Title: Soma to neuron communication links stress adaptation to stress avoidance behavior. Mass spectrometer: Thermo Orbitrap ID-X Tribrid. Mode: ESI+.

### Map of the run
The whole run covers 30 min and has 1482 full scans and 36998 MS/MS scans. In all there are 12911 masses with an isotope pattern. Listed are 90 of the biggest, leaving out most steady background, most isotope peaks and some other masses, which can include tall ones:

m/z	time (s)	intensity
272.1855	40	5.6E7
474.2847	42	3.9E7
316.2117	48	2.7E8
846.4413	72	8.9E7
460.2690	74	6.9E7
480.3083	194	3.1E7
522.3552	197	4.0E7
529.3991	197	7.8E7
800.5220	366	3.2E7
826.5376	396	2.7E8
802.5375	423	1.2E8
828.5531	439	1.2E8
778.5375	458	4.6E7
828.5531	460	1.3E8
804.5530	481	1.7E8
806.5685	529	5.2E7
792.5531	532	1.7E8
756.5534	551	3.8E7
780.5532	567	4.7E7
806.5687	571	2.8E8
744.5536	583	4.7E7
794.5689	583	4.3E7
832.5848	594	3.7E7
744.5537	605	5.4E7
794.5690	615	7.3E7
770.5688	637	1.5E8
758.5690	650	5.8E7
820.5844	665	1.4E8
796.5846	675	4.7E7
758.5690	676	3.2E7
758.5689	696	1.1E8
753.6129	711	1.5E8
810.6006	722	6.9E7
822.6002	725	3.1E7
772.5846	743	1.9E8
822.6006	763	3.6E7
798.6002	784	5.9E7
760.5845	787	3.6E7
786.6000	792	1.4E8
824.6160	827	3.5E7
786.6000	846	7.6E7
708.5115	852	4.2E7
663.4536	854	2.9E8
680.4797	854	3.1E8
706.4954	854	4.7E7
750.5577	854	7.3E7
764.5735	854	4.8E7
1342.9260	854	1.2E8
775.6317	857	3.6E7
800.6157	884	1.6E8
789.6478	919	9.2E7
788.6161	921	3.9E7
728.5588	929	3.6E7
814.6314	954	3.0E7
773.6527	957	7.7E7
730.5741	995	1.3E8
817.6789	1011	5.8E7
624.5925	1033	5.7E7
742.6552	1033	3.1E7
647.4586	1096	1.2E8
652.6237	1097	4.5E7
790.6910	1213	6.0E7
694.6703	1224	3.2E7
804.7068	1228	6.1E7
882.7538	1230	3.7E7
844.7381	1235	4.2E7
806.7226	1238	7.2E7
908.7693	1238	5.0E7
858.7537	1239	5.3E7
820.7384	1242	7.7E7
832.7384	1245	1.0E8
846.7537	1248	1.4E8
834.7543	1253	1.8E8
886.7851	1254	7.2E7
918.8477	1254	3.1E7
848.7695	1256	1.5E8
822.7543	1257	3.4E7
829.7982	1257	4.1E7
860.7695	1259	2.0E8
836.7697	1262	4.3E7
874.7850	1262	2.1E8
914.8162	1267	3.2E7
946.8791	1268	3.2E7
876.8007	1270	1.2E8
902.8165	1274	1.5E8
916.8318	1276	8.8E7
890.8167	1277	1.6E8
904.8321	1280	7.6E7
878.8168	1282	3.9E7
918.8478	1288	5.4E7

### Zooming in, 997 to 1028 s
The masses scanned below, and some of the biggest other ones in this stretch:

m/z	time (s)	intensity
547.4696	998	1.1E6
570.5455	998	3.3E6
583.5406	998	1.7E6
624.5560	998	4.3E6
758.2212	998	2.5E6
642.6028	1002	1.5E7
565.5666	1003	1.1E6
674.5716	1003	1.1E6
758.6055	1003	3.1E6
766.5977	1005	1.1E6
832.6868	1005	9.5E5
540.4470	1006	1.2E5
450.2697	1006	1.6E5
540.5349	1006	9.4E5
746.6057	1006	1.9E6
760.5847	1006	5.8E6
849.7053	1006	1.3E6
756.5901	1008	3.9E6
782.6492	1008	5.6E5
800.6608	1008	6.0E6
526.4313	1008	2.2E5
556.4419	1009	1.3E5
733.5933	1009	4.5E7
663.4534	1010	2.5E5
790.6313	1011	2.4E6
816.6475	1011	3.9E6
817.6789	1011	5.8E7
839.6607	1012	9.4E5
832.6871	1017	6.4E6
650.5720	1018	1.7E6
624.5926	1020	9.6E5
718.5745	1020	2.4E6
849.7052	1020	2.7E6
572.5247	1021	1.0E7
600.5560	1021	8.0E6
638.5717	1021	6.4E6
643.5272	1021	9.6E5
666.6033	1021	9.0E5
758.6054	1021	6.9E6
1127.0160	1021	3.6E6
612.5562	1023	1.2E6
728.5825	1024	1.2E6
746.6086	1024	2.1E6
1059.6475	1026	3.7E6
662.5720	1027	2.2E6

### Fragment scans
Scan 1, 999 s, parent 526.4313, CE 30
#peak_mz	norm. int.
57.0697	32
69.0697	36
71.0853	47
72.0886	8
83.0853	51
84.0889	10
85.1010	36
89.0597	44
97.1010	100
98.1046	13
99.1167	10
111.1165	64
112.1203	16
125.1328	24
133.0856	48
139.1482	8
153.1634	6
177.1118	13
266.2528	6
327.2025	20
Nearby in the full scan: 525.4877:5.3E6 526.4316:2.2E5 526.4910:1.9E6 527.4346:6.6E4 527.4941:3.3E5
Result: C27H60NO8+; most likely C27H56O8 as [M+NH4]+. No structure assigned. Estimated probability 0.97.
Annotated peaks: 153.1634 C11H21+ | 139.1482 C10H19+ | 125.1328 C9H17+ | 111.1165 C8H15+ | 99.1167 C7H15+ | 97.1010 C7H13+ | 85.1010 C6H13+ | 83.0853 C6H11+ | 71.0853 C5H11+ | 69.0697 C5H9+ | 57.0697 C4H9+
Candidates for C27H56O8 [M+NH4]+, with the chance of each: CCCCCCCCCCCCCOCCOCCOCCOCCOCCOCCOCCO: 0.18 | CC(C)CCCCCCCCCCOCCOCCOCCOCCOCCOCCOCCO: 0.14 | something else: 0.68

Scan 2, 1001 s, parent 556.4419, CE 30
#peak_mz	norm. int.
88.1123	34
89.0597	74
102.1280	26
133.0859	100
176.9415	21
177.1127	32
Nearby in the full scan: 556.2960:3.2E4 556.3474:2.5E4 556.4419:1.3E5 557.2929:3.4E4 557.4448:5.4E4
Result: Composition C28H62NO9+; not identified further. Estimated probability 1.00.
Annotated peaks: 177.1127 C8H17O4+ | 133.0859 C6H13O3+ | 89.0597 C4H9O2+

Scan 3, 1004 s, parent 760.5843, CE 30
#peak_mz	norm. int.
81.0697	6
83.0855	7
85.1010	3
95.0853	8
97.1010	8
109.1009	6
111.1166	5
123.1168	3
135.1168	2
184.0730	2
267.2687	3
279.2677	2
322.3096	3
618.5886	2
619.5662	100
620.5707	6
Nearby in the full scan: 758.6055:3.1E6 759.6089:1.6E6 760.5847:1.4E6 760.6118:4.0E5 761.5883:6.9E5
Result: [M+H]+ of PE 37:1, C42H82NO8P (rule-based lipid annotation). Sum composition; the individual chains are not resolved.
Annotated peaks: 619.5662 C40H75O4+ | 111.1166 C8H15+ | 109.1009 C8H13+ | 97.1010 C7H13+ | 95.0853 C7H11+ | 83.0855 C6H11+ | 81.0697 C6H9+

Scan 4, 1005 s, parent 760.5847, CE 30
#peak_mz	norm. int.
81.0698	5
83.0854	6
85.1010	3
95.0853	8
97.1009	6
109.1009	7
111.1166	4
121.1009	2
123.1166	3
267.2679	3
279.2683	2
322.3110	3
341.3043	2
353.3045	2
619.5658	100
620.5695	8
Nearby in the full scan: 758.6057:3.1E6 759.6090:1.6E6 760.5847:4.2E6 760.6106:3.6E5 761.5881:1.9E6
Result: phosphatidylethanolamine; PE 37:1; C42H82NO8P; [M+H]+.
Annotated peaks: 619.5658 C40H75O4+ | 109.1009 C8H13+ | 97.1009 C7H13+ | 95.0853 C7H11+ | 83.0854 C6H11+ | 81.0698 C6H9+

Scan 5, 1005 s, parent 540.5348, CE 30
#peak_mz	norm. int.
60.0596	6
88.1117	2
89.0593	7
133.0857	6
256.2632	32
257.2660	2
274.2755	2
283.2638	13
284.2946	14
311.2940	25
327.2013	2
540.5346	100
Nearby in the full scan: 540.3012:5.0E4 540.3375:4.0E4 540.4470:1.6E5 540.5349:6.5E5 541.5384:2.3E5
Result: Composition C34H70NO3+; not identified further. Estimated probability 0.99.
Annotated peaks: 540.5346 C34H70NO3+ (precursor) | 311.2940 C20H39O2+ | 284.2946 C18H38NO+ | 256.2632 C16H34NO+ | 88.1117 C5H14N+

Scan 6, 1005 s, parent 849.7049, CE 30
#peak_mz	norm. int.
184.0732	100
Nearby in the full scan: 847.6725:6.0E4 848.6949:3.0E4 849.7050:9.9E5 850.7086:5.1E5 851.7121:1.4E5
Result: Composition C47H98N2O8P+; not identified further. Estimated probability 0.95.
Annotated peaks: 184.0732 C5H15NO4P+

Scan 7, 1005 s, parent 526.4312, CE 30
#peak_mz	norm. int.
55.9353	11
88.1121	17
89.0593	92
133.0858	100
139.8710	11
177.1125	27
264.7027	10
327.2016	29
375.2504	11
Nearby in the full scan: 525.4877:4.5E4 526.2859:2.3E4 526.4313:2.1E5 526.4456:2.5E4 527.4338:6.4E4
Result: C27H60NO8+; most likely C27H56O8 as [M+NH4]+. No structure assigned. Estimated probability 0.96. Class: Organooxygen compounds.
Annotated peaks: 327.2016 C14H31O8+
Candidates for C27H56O8 [M+NH4]+, with the chance of each: CCCCCCCCCCCCCOCCOCCOCCOCCOCCOCCOCCO: 0.19 | CCCCCCCCCCCC(C)OCCOCCOCCOCCOCCOCCOCCO (in silico): 0.10 | something else: 0.71

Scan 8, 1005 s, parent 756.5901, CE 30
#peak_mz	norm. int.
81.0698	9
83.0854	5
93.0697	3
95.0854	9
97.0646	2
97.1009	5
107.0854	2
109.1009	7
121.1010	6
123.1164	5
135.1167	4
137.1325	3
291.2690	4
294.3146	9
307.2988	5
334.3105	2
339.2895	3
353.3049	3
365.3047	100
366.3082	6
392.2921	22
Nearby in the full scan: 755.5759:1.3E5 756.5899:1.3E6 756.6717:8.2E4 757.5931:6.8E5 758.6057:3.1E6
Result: C43H83NO7P+; most likely C43H82NO7P as [M+H]+. No structure assigned. Estimated probability 1.00.
Annotated peaks: 392.2921 C20H43NO4P+ | 365.3047 C23H41O3+ | 307.2988 C21H39O+ | 294.3146 C20H40N+ | 135.1167 C10H15+ | 123.1164 C9H15+ | 121.1010 C9H13+ | 109.1009 C8H13+ | 97.1009 C7H13+ | 95.0854 C7H11+ | 83.0854 C6H11+ | 81.0698 C6H9+

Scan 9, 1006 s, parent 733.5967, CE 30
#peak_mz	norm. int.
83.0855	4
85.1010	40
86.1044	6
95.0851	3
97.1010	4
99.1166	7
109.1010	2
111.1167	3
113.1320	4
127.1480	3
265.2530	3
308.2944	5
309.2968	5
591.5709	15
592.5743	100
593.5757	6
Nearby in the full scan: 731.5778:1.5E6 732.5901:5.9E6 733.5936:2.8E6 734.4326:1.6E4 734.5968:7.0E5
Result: Ion formula probably C43H82NaO7+. This ion alone may not settle the call.

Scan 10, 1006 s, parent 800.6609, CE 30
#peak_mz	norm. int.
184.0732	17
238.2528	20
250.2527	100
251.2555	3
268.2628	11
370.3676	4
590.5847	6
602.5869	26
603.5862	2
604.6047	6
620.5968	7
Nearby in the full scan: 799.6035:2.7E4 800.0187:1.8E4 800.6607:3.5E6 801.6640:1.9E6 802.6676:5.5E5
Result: Lipid HexCer 40:1;O3 (C46H89NO9, [M+H]+); chains and positions are not fixed. Estimated probability 0.95.
Annotated peaks: 620.5968 C40H78NO3+ | 602.5869 C40H76NO2+ | 590.5847 C39H76NO2+ | 268.2628 C17H34NO+ | 250.2527 C17H32N+ | 238.2528 C16H32N+

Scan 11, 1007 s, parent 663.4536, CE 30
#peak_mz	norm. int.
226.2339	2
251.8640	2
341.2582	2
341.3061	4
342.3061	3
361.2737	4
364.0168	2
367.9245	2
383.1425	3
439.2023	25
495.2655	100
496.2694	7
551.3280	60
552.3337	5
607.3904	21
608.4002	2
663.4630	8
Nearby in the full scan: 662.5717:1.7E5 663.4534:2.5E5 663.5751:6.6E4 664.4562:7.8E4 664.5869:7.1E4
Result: Putatively Tris(2,4-di-tert-butylphenyl)phosphate (C42H63O4P, [M+H]+): CC(C)(C)c1ccc(OP(=O)(Oc2ccc(C(C)(C)C)cc2C(C)(C)C)Oc2ccc(C(C)(C)C)cc2C(C)(C)C)c(C(C)(C)C)c1.
Annotated peaks: 607.3904 C38H56O4P+ (loss of C4H8) | 551.3280 C34H48O4P+ | 495.2655 C30H40O4P+ | 439.2023 C26H32O4P+

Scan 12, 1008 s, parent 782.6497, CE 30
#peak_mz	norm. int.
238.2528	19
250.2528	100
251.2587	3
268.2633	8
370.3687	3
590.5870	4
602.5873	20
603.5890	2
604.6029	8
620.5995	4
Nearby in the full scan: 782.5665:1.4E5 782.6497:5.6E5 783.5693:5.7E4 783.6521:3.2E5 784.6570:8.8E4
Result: Comes out with scan 10, and together they fit one molecule, C46H89NO9, as [M+H]+ there and [M+H-H2O]+ here. The ion is then C46H88NO8+.
Annotated peaks: 604.6029 C40H78NO2+ | 602.5873 C40H76NO2+ | 590.5870 C39H76NO2+ | 268.2633 C17H34NO+ | 250.2528 C17H32N+ | 238.2528 C16H32N+

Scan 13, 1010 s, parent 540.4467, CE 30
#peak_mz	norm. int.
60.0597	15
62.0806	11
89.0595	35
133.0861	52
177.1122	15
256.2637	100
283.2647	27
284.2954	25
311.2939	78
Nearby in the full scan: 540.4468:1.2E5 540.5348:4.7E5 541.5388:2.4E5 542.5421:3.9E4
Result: Composition C28H62NO8+; not identified further. Estimated probability 0.97.
Annotated peaks: 256.2637 C16H34NO+

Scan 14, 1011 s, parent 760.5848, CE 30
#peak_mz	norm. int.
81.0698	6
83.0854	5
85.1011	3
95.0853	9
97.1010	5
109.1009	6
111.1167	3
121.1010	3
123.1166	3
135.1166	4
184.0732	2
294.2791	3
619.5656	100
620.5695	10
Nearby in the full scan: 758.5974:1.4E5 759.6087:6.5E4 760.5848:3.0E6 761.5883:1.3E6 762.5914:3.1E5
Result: phosphatidylethanolamine; PE 37:1; C42H82NO8P; [M+H]+.
Annotated peaks: 619.5656 C40H75O4+ | 109.1009 C8H13+ | 97.1010 C7H13+ | 95.0853 C7H11+ | 83.0854 C6H11+ | 81.0698 C6H9+

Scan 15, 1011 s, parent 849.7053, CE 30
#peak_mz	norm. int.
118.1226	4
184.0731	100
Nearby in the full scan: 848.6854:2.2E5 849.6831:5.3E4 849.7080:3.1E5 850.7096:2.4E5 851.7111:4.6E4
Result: Composition C47H98N2O8P+; not identified further. Estimated probability 0.95.
Annotated peaks: 184.0731 C5H15NO4P+

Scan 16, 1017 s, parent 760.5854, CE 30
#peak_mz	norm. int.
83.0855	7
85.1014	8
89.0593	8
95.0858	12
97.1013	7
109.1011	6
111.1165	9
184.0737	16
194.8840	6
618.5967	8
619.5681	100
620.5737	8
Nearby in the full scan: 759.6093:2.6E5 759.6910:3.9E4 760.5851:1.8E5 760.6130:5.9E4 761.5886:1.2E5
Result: Composition C42H83NO8P+; not identified further.

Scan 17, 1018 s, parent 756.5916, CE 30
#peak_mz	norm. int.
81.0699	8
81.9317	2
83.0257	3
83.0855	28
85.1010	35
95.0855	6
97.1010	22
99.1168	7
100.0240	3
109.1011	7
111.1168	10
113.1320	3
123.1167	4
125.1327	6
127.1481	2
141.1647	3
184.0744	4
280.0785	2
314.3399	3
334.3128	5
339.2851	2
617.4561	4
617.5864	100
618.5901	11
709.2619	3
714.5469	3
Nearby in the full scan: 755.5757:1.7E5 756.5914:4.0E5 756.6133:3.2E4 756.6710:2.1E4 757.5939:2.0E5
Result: Ion formula probably C43H83NO7P+. Estimated probability 0.87. Class: Glycerophospholipids. This scan alone may not settle the call.
Annotated peaks: 617.5864 C41H77O3+ | 125.1327 C9H17+ | 123.1167 C9H15+ | 111.1168 C8H15+ | 109.1011 C8H13+ | 99.1168 C7H15+ | 97.1010 C7H13+ | 95.0855 C7H11+ | 85.1010 C6H13+ | 83.0855 C6H11+ | 81.0699 C6H9+

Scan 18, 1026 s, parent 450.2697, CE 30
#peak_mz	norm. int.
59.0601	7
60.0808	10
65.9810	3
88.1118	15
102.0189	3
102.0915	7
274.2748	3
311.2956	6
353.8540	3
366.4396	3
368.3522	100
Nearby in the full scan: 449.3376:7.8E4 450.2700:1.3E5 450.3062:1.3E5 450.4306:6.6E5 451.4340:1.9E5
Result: Fragments with one fitting formula: 102.0915 C5H12NO+, 88.1118 C5H14N+, 60.0808 C3H10N+, 59.0601 C2H7N2+. The spectrum may be mixed.

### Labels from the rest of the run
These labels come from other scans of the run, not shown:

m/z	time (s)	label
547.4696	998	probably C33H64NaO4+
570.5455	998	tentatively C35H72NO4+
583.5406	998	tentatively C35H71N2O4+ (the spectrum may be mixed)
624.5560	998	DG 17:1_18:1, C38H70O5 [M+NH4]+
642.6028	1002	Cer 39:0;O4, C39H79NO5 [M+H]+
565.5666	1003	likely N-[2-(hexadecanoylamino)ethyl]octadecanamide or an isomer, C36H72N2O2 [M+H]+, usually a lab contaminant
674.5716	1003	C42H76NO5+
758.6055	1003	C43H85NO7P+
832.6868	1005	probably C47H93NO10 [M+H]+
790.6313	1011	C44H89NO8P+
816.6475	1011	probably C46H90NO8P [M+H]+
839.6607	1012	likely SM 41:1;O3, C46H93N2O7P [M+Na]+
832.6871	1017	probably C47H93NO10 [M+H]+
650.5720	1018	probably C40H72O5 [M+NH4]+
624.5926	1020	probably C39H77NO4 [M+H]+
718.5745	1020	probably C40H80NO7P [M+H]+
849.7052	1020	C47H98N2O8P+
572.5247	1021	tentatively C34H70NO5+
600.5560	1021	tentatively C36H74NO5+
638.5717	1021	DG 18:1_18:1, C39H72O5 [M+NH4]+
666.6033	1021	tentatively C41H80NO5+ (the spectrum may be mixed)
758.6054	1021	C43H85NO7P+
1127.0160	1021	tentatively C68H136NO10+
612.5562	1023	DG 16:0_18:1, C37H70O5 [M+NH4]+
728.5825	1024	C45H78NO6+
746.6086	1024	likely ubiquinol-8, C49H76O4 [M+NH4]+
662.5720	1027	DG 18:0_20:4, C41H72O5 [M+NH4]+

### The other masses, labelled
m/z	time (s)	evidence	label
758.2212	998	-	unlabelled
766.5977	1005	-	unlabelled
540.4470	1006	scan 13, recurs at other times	C28H62NO8+ (perhaps background, or a peak's tail)
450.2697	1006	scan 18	unlabelled
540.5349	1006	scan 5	C34H70NO3+
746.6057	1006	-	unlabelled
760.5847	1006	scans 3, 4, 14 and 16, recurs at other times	PE 37:1, C42H82NO8P [M+H]+ (perhaps background, or a peak's tail)
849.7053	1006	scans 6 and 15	C47H98N2O8P+
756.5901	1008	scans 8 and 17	probably C43H82NO7P [M+H]+
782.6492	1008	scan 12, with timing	probably [M+H-H2O]+ of the molecule that gives 800.6608 (HexCer 40:1;O3)
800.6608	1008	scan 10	HexCer 40:1;O3, C46H89NO9 [M+H]+
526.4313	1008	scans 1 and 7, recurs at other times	probably C27H56O8 [M+NH4]+ (perhaps background, or a peak's tail)
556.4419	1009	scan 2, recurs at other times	C28H62NO9+ (perhaps background, or a peak's tail)
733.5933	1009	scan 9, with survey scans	probably an isotope peak of 732.5900, and not the ion that its scan alone suggests
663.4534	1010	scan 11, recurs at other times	putatively Tris(2,4-di-tert-butylphenyl)phosphate, C42H63O4P [M+H]+, usually a lab contaminant (perhaps background, or a peak's tail)
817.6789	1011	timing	probably [M+H]+ of the molecule that gives 839.6607 (likely SM 41:1;O3)
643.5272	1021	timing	probably [M+Na]+ of the molecule that gives 638.5717 (DG 18:1_18:1)
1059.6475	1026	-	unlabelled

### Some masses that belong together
- At 1008 s, 2 masses probably come from one molecule, HexCer 40:1;O3 (C46H89NO9): 800.6608 [M+H]+ and 782.6492 [M+H-H2O]+.
- At 1012 s, 2 masses probably come from one molecule, likely SM 41:1;O3 (C46H93N2O7P): 839.6607 [M+Na]+ and 817.6789 [M+H]+.
- At 1021 s, 2 masses probably come from one molecule, DG 18:1_18:1 (C39H72O5): 638.5717 [M+NH4]+ and 643.5272 [M+Na]+.